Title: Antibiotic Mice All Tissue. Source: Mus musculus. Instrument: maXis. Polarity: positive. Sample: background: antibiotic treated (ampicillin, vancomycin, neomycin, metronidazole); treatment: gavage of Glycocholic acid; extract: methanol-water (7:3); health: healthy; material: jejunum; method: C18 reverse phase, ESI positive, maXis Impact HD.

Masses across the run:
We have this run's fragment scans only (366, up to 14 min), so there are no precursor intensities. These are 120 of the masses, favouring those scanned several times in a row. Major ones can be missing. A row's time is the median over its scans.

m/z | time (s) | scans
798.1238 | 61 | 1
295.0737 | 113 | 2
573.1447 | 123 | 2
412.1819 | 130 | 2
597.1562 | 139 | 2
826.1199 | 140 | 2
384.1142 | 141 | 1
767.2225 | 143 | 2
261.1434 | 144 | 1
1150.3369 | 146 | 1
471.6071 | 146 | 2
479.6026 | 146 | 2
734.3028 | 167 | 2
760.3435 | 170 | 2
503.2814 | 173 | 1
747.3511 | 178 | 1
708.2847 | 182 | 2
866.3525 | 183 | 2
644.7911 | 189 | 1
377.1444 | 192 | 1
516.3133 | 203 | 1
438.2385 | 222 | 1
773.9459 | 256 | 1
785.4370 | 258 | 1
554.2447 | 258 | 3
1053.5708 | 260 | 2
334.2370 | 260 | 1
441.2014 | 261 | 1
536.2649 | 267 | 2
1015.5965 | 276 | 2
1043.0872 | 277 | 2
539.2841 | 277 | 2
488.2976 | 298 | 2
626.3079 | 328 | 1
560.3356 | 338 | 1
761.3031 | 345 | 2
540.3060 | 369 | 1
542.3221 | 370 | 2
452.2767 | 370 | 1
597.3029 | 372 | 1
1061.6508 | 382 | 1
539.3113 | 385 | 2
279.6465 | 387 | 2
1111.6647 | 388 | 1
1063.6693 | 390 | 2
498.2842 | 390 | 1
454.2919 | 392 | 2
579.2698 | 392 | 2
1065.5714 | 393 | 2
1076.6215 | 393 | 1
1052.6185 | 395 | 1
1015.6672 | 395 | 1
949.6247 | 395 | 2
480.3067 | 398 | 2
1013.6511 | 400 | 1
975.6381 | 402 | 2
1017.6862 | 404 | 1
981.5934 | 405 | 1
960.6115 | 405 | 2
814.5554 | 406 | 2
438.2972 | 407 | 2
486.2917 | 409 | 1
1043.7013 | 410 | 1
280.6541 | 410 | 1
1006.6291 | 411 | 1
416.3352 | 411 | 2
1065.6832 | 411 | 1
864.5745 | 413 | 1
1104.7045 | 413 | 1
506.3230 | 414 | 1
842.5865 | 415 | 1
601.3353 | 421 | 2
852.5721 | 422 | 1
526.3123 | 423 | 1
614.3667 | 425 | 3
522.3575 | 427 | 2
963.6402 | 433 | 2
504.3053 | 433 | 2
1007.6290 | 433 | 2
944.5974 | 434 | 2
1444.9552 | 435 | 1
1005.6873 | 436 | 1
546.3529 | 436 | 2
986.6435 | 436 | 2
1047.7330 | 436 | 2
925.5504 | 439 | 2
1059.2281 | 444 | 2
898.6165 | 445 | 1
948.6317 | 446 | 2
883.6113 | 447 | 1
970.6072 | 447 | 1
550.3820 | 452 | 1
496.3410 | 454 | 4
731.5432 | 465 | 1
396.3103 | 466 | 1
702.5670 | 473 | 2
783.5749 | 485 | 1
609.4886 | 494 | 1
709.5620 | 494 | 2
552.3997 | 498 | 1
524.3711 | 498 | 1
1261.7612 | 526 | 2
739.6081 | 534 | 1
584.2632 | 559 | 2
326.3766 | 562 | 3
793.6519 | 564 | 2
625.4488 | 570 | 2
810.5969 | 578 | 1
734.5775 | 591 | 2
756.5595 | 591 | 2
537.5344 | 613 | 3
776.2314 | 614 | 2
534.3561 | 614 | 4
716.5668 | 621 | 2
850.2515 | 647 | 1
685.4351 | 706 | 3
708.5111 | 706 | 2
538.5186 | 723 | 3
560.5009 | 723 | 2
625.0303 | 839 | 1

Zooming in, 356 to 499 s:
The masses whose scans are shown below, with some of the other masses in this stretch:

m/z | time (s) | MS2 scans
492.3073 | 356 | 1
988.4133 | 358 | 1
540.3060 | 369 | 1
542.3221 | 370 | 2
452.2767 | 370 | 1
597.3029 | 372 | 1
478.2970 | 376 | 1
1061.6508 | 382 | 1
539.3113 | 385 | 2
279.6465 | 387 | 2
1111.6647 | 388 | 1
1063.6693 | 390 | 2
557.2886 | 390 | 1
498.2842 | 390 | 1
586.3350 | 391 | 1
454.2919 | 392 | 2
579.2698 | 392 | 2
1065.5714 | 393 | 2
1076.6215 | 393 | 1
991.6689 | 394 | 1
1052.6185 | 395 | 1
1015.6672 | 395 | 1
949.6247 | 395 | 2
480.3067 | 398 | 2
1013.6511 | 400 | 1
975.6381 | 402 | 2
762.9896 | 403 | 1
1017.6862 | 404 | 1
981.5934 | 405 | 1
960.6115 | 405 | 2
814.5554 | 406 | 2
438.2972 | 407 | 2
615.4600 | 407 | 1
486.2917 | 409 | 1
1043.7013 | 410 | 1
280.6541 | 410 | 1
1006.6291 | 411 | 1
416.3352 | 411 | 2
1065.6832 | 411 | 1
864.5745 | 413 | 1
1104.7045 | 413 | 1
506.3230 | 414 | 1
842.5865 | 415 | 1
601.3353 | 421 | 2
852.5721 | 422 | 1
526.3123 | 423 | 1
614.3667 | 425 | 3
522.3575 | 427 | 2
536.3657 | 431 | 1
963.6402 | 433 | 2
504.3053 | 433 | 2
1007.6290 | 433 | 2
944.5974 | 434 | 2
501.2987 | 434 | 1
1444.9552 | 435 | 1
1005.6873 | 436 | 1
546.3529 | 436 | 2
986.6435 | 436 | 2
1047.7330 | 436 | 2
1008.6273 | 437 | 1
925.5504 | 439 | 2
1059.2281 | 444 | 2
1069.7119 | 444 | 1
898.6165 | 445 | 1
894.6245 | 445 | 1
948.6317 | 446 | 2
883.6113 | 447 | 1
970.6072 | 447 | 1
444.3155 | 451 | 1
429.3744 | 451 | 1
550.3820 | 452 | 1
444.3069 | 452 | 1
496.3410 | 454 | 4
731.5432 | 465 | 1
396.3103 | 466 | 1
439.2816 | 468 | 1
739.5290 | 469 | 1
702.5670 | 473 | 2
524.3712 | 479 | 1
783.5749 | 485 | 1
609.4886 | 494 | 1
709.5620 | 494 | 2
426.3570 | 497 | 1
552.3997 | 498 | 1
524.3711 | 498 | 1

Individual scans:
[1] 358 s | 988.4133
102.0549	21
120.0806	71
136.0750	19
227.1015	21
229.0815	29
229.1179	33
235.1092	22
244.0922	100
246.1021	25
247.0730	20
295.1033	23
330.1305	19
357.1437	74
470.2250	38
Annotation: Small ions: 120.0806 C8H10N+, 102.0549 C4H8NO2+. Commonly read as 120.0806 (phenylalanine immonium), though other structures fit. No formula scored well. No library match.

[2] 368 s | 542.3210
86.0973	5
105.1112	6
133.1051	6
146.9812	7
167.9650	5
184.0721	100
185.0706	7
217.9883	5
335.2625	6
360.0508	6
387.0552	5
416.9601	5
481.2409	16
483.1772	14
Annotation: Composition C28H49NO7P+; not identified further. Class: Glycerophospholipids.
Fragment ions:
  86.0973 = C5H12N+
  184.0721 = C5H15NO4P+

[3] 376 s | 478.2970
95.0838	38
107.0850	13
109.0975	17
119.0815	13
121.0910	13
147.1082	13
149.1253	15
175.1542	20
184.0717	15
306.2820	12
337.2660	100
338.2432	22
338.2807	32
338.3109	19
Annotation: Best ion formula, uncertain: C27H44NO4S+. The call may need more than this one scan.

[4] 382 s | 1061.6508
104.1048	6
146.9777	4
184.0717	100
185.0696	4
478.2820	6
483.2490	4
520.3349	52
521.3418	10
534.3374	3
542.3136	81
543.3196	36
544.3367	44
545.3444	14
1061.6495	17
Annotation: Best ion formula, uncertain: C52H100N2NaO14P2+. Some main peaks are unassigned, so the spectrum may be mixed.

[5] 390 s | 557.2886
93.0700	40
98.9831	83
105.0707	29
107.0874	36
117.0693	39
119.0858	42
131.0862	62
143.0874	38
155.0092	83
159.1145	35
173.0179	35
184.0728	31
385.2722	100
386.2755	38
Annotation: Small ions: 131.0862 C10H11+, 119.0858 C9H11+, 105.0707 C8H9+, 93.0700 C7H9+. No formula scored well. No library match.

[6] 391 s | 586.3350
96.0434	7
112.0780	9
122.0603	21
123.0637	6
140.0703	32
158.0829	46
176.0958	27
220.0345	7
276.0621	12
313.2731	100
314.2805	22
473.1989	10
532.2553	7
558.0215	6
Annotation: Best ion formula, uncertain: C26H53NO11P+.
Fragment ions:
  96.0434 = C5H6NO+
  122.0603 = C7H8NO+
  140.0703 = C7H10NO2+
  276.0621 = C10H15NO6P+
  313.2731 = C19H37O3+

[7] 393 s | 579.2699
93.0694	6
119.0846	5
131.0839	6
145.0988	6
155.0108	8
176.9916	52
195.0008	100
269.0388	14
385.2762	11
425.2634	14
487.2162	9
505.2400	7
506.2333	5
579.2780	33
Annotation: A weak lead: LPG 22:6, C28H45O9P, [M+Na]+.
Fragment ions:
  93.0694 = C7H9+
  119.0846 = C9H11+
  176.9916 = C3H7NaO5P+
  385.2762 = C25H37O3+

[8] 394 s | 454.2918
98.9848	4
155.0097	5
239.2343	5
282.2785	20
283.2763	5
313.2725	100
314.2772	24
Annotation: Fragments are those of a lysophosphatidylethanolamine. Mass fits LPE 16:0, C21H44NO7P, as [M+H]+.
Fragment ions:
  155.0097 = C3H8O5P+
  282.2785 = C18H36NO+
  313.2725 = C19H37O3+

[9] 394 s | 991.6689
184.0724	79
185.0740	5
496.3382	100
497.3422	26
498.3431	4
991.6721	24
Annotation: Composition C48H101N2O14P2+; not identified further. Class: Glycerophospholipids.
Fragment ions:
  184.0724 = C5H15NO4P+
  991.6721 = C48H101N2O14P2+ (precursor)

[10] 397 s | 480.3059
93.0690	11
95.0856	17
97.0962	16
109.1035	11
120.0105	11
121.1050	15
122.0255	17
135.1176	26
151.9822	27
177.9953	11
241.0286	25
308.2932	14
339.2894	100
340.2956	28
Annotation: LPE 18:1, C23H46NO7P, [M+H]+; lysophosphatidylethanolamine by its class-specific fragments.
Fragment ions:
  93.0690 = C7H9+
  95.0856 = C7H11+
  135.1176 = C10H15+
  308.2932 = C20H38NO+
  339.2894 = C21H39O3+

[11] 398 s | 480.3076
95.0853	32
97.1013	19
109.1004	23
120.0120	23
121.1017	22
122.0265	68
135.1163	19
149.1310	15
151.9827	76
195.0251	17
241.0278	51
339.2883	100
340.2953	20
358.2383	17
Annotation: Level 3: LPE 18:1 | C23H46NO7P | [M+H]+.
Fragment ions:
  95.0853 = C7H11+
  97.1013 = C7H13+
  109.1004 = C8H13+
  121.1017 = C9H13+
  135.1163 = C10H15+
  149.1310 = C11H17+
  339.2883 = C21H39O3+
  358.2383 = C22H32NO3+

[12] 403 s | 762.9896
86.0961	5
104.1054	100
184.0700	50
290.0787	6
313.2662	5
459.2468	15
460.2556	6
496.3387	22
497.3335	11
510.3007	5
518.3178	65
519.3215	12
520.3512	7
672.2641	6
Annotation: Small ions: 104.1054 C5H14NO+, 86.0961 C5H12N+. Commonly read as 104.1054 (choline), though other structures fit. No formula scored well. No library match.

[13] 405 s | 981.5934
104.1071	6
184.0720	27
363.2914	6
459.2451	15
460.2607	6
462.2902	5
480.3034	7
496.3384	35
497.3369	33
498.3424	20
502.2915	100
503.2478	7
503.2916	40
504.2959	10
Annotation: Best ion formula, uncertain: C46H92N2NaO14P2+. This ion alone may not settle the call.
Fragment ions:
  104.1071 = C5H14NO+

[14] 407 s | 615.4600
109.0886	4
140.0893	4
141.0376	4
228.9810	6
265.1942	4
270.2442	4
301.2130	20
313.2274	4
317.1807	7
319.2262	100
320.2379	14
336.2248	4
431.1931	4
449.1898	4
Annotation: Composition C36H64NaO6+; not identified further. This scan alone may not settle the call.
Fragment ions:
  301.2130 = C18H30NaO2+

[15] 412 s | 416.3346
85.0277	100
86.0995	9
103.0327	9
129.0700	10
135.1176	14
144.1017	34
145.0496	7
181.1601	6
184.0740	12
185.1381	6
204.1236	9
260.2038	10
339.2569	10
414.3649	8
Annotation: Fragments are those of a acylcarnitine. Mass fits CAR 16:0;O, C23H45NO5, as [M+H]+.
Fragment ions:
  85.0277 = C4H5O2+
  129.0700 = C10H9+
  135.1176 = C10H15+
  144.1017 = C7H14NO2+
  145.0496 = C6H9O4+
  204.1236 = C9H18NO4+

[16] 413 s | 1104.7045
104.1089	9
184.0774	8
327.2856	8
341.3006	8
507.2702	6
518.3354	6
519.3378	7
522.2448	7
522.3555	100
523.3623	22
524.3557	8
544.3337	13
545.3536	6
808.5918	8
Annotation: Composition C56H104N3O14P2+; not identified further. This ion alone may not settle the call. Some main peaks are unassigned, so the spectrum may be mixed.

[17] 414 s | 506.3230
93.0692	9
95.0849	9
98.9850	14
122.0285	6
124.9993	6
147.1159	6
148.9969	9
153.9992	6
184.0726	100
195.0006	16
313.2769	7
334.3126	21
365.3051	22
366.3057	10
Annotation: Best ion formula, uncertain: C25H49NO7P+. Class: Glycerophospholipids.
Fragment ions:
  93.0692 = C7H9+
  95.0849 = C7H11+
  98.9850 = H4O4P+
  124.9993 = C2H6O4P+
  147.1159 = C11H15+
  184.0726 = C5H15NO4P+
  334.3126 = C22H40NO+
  365.3051 = C23H41O3+

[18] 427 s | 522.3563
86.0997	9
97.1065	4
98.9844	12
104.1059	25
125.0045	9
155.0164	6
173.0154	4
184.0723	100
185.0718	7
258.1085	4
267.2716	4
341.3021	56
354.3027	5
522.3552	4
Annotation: LPC 18:1, C26H52NO7P, [M+H]+; lysophosphatidylcholine by its class-specific fragments.
Fragment ions:
  98.9844 = H4O4P+
  104.1059 = C5H14NO+
  184.0723 = C5H15NO4P+
  258.1085 = C8H21NO6P+
  341.3021 = C21H41O3+
  354.3027 = C21H40NO3+
  522.3552 = C26H53NO7P+ (precursor)

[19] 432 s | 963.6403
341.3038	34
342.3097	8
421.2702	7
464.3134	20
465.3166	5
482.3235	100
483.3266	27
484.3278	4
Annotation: Composition C46H97N2O14P2+; not identified further. Class: Glycerophospholipids.
Fragment ions:
  341.3038 = C21H41O3+

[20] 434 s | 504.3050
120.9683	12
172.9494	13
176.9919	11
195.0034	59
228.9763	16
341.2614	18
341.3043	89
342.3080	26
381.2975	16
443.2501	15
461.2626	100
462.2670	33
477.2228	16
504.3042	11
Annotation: Likely the lipid LPE 18:0 (C23H48NO7P, [M+Na]+).
Fragment ions:
  120.9683 = C2H2O4P+
  176.9919 = C3H7NaO5P+
  341.3043 = C21H41O3+
  381.2975 = C21H42NaO4+
  443.2501 = C21H41NaO6P+ (C2H7NO lost)
  461.2626 = C21H43NaO7P+ (C2H5N lost)
  504.3042 = C23H48NNaO7P+ (precursor)

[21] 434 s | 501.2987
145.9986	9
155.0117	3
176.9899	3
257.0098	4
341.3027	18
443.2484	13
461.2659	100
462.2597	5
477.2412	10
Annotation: Best ion formula, uncertain: C24H47NaO7P+. This ion alone may not settle the call.

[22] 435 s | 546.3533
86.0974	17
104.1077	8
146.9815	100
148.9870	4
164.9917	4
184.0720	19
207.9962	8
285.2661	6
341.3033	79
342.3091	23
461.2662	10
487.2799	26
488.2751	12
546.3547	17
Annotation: Likely the lipid LPC 18:0 (C26H54NO7P, [M+Na]+).
Fragment ions:
  86.0974 = C5H12N+
  104.1077 = C5H14NO+
  146.9815 = C2H5NaO4P+
  164.9917 = C2H7NaO5P+
  341.3033 = C21H41O3+
  487.2799 = C23H45NaO7P+ (C3H9N lost)
  488.2751 = C22H44NNaO7P+ (C4H10 lost)
  546.3547 = C26H54NNaO7P+ (precursor)

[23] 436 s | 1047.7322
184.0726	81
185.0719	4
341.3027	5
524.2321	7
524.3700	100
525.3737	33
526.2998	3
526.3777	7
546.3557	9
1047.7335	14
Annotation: Appears at about the same time as scan 22, and together they fit one molecule, C26H54NO7P, as [M+Na]+ there and [2M+H]+ here. So this ion is probably C52H109N2O14P2+.

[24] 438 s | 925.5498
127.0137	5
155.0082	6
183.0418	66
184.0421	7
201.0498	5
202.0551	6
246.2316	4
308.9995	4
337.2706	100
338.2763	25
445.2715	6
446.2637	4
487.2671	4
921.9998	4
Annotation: Best ion formula, uncertain: C46H87O14P2+. This ion alone may not settle the call.
Fragment ions:
  183.0418 = C5H12O5P+
  337.2706 = C21H37O3+

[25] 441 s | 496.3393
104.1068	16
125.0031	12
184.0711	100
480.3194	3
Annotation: [M+H]+ of LPC 16:0, C24H50NO7P (rule-based lipid annotation).
Fragment ions:
  104.1068 = C5H14NO+

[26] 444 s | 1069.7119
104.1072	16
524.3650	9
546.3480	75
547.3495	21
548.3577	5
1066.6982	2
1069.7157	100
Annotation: Composition C52H108N2NaO14P2+; not identified further.

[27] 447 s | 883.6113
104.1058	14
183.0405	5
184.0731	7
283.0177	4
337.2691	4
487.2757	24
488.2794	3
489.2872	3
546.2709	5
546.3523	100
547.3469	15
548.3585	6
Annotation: Best ion formula, uncertain: C48H88N2O10P+. This scan alone may not settle the call.
Fragment ions:
  104.1058 = C5H14NO+
  184.0731 = C5H15NO4P+
  337.2691 = C16H37N2O5+
  487.2757 = C20H44N2O9P+
  546.3523 = C28H53NO7P+

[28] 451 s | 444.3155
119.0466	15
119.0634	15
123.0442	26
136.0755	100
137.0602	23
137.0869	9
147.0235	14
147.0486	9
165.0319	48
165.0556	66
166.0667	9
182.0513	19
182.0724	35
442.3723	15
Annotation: No formula scored well. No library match.

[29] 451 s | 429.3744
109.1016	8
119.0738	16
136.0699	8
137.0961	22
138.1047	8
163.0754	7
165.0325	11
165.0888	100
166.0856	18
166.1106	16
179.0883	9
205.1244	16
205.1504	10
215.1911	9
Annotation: Composition C29H49O2+; not identified further. This scan alone may not settle the call. Some main peaks are unassigned, so the spectrum may be mixed.

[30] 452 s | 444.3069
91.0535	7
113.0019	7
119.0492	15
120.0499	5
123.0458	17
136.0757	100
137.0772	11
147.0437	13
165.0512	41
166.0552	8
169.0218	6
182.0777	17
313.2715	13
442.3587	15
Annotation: A weak lead: FA 18:2 amide of tyrosine, C27H41NO4, [M+H]+. This scan alone may not settle the call.
Fragment ions:
  91.0535 = C7H7+
  119.0492 = C8H7O+
  136.0757 = C8H10NO+
  147.0437 = C9H7O2+
  313.2715 = C19H37O3+

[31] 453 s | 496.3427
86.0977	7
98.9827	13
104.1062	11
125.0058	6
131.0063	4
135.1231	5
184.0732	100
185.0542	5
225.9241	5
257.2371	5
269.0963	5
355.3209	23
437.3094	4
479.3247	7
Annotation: Composition C24H51NO7P+; not identified further. Class: Glycerophospholipids.
Fragment ions:
  86.0977 = C5H12N+
  98.9827 = H4O4P+
  104.1062 = C5H14NO+
  184.0732 = C5H15NO4P+
  355.3209 = C22H43O3+

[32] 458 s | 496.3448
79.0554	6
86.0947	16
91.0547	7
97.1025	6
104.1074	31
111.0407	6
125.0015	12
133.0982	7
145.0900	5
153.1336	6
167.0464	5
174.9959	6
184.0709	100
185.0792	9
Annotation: Small ions: 104.1074 C5H14NO+, 91.0547 C7H7+, 79.0554 C6H7+. Commonly read as 104.1074 (choline), though other structures fit. No formula scored well. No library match.

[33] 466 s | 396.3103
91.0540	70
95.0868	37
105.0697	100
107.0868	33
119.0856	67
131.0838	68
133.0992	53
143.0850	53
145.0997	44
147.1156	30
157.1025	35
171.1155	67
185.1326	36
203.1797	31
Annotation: A weak lead: MG 20:4, C23H38O4, [M+NH4]+.
Fragment ions:
  91.0540 = C7H7+
  95.0868 = C7H11+
  105.0697 = C8H9+
  119.0856 = C9H11+
  143.0850 = C11H11+
  145.0997 = C11H13+
  147.1156 = C11H15+
  171.1155 = C13H15+
  185.1326 = C14H17+
  203.1797 = C15H23+

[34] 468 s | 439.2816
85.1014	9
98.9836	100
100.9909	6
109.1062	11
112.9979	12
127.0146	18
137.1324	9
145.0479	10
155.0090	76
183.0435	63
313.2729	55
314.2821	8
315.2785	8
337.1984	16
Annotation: [M+H]+ of C21H43O7P; a weak lead is CCCCCCCCCCCCCCCC(=O)OCC(O)COP(=O)(O)OCC or something close to it.
Fragment ions:
  85.1014 = C6H13+
  98.9836 = H4O4P+
  127.0146 = C2H8O4P+
  137.1324 = C10H17+
  145.0479 = C6H9O4+
  155.0090 = C3H8O5P+
  313.2729 = C19H37O3+

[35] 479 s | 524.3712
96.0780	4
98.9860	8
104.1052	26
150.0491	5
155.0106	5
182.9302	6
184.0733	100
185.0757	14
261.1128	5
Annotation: Composition C26H55NO7P+; not identified further. Class: Glycerophospholipids.
Fragment ions:
  155.0106 = C3H8O5P+
  184.0733 = C5H15NO4P+

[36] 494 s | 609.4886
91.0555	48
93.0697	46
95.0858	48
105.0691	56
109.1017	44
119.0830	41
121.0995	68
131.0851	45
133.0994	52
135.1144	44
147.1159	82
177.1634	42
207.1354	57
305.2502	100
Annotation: Composition C40H65O4+; not identified further.

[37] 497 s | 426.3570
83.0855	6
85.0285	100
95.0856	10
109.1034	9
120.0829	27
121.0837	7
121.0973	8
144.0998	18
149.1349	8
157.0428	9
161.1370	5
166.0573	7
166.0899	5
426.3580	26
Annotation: Composition C25H48NO4+; not identified further. Class: Fatty Acyls. This scan alone may not settle the call.
Fragment ions:
  83.0855 = C6H11+
  85.0285 = C4H5O2+
  95.0856 = C7H11+
  426.3580 = C25H48NO4+ (precursor)

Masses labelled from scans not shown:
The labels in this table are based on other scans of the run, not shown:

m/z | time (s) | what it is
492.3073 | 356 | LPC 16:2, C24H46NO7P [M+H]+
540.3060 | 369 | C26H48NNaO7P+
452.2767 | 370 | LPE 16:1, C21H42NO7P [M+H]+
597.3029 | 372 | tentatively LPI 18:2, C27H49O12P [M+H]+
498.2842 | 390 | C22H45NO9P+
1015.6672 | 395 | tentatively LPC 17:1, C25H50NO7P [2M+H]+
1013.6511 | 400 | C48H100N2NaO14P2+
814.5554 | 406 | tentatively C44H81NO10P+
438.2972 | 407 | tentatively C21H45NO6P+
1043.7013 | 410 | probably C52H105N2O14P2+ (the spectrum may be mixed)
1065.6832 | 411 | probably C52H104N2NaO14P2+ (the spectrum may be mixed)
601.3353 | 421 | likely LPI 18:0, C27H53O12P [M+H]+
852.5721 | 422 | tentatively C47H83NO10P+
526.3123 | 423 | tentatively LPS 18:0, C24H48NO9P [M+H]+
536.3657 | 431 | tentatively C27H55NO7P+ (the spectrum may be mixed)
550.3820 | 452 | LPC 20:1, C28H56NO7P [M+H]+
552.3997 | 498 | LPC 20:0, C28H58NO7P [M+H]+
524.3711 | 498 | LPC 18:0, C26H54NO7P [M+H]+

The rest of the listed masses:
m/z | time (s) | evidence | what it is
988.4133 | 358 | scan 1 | unlabelled
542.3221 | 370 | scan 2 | C28H49NO7P+
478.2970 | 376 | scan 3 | tentatively C27H44NO4S+
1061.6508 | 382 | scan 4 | tentatively C52H100N2NaO14P2+ (the spectrum may be mixed)
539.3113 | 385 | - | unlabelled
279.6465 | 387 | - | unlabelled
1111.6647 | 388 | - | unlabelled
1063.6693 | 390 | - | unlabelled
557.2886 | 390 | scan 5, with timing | probably [M+H]+ of the molecule that gives 579.2698 (tentatively LPG 22:6)
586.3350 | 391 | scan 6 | tentatively C26H53NO11P+
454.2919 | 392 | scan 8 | LPE 16:0, C21H44NO7P [M+H]+
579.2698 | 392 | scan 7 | tentatively LPG 22:6, C28H45O9P [M+Na]+
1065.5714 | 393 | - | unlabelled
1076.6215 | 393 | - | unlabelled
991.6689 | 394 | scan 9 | C48H101N2O14P2+
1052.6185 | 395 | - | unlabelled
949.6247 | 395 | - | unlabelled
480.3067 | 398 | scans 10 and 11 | LPE 18:1, C23H46NO7P [M+H]+
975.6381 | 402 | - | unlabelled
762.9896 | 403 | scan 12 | unlabelled
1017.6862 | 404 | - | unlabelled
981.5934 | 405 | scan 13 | tentatively C46H92N2NaO14P2+
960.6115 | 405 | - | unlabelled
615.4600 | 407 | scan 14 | probably C36H64NaO6+
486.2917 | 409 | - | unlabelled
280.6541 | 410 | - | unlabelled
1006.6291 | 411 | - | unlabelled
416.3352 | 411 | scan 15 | CAR 16:0;O, C23H45NO5 [M+H]+
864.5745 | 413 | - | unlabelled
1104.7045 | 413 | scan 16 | probably C56H104N3O14P2+ (the spectrum may be mixed)
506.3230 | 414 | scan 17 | tentatively C25H49NO7P+
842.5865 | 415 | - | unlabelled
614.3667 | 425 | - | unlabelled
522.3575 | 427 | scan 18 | LPC 18:1, C26H52NO7P [M+H]+
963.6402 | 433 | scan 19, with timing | probably [2M+H]+ of the molecule that gives 504.3053 (likely LPE 18:0)
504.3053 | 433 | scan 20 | likely LPE 18:0, C23H48NO7P [M+Na]+
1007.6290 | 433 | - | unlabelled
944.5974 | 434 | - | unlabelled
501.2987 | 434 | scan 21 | tentatively C24H47NaO7P+
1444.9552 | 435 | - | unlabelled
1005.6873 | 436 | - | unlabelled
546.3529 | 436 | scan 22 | likely LPC 18:0, C26H54NO7P [M+Na]+
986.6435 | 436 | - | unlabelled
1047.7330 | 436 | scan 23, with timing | probably [2M+H]+ of the molecule that gives 546.3529 (likely LPC 18:0)
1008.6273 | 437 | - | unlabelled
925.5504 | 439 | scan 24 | tentatively C46H87O14P2+
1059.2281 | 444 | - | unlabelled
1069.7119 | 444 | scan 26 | probably C52H108N2NaO14P2+
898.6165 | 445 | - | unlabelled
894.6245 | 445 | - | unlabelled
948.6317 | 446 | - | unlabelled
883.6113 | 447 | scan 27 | tentatively C48H88N2O10P+
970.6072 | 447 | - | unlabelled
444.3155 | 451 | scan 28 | unlabelled
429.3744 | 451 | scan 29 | probably C29H49O2+ (the spectrum may be mixed)
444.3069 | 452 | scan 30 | tentatively FA 18:2 amide of tyrosine, C27H41NO4 [M+H]+
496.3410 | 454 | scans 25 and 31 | LPC 16:0, C24H50NO7P [M+H]+
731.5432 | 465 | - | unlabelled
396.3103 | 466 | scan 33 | tentatively MG 20:4, C23H38O4 [M+NH4]+
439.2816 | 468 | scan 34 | tentatively CCCCCCCCCCCCCCCC(=O)OCC(O)COP(=O)(O)OCC or an isomer, C21H43O7P [M+H]+
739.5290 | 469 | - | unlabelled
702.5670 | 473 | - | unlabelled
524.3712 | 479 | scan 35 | C26H55NO7P+
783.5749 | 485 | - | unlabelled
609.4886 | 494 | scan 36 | probably C40H65O4+
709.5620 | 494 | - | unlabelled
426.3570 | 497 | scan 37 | probably C25H48NO4+

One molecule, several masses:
- At 392 s, 2 masses probably come from one molecule, tentatively LPG 22:6 (C28H45O9P): 579.2698 [M+Na]+ and 557.2886 [M+H]+.
- At 433 s, 2 masses probably come from one molecule, likely LPE 18:0 (C23H48NO7P): 504.3053 [M+Na]+ and 963.6402 [2M+H]+.
- At 436 s, 2 masses probably come from one molecule, likely LPC 18:0 (C26H54NO7P): 546.3529 [M+Na]+ and 1047.7330 [2M+H]+.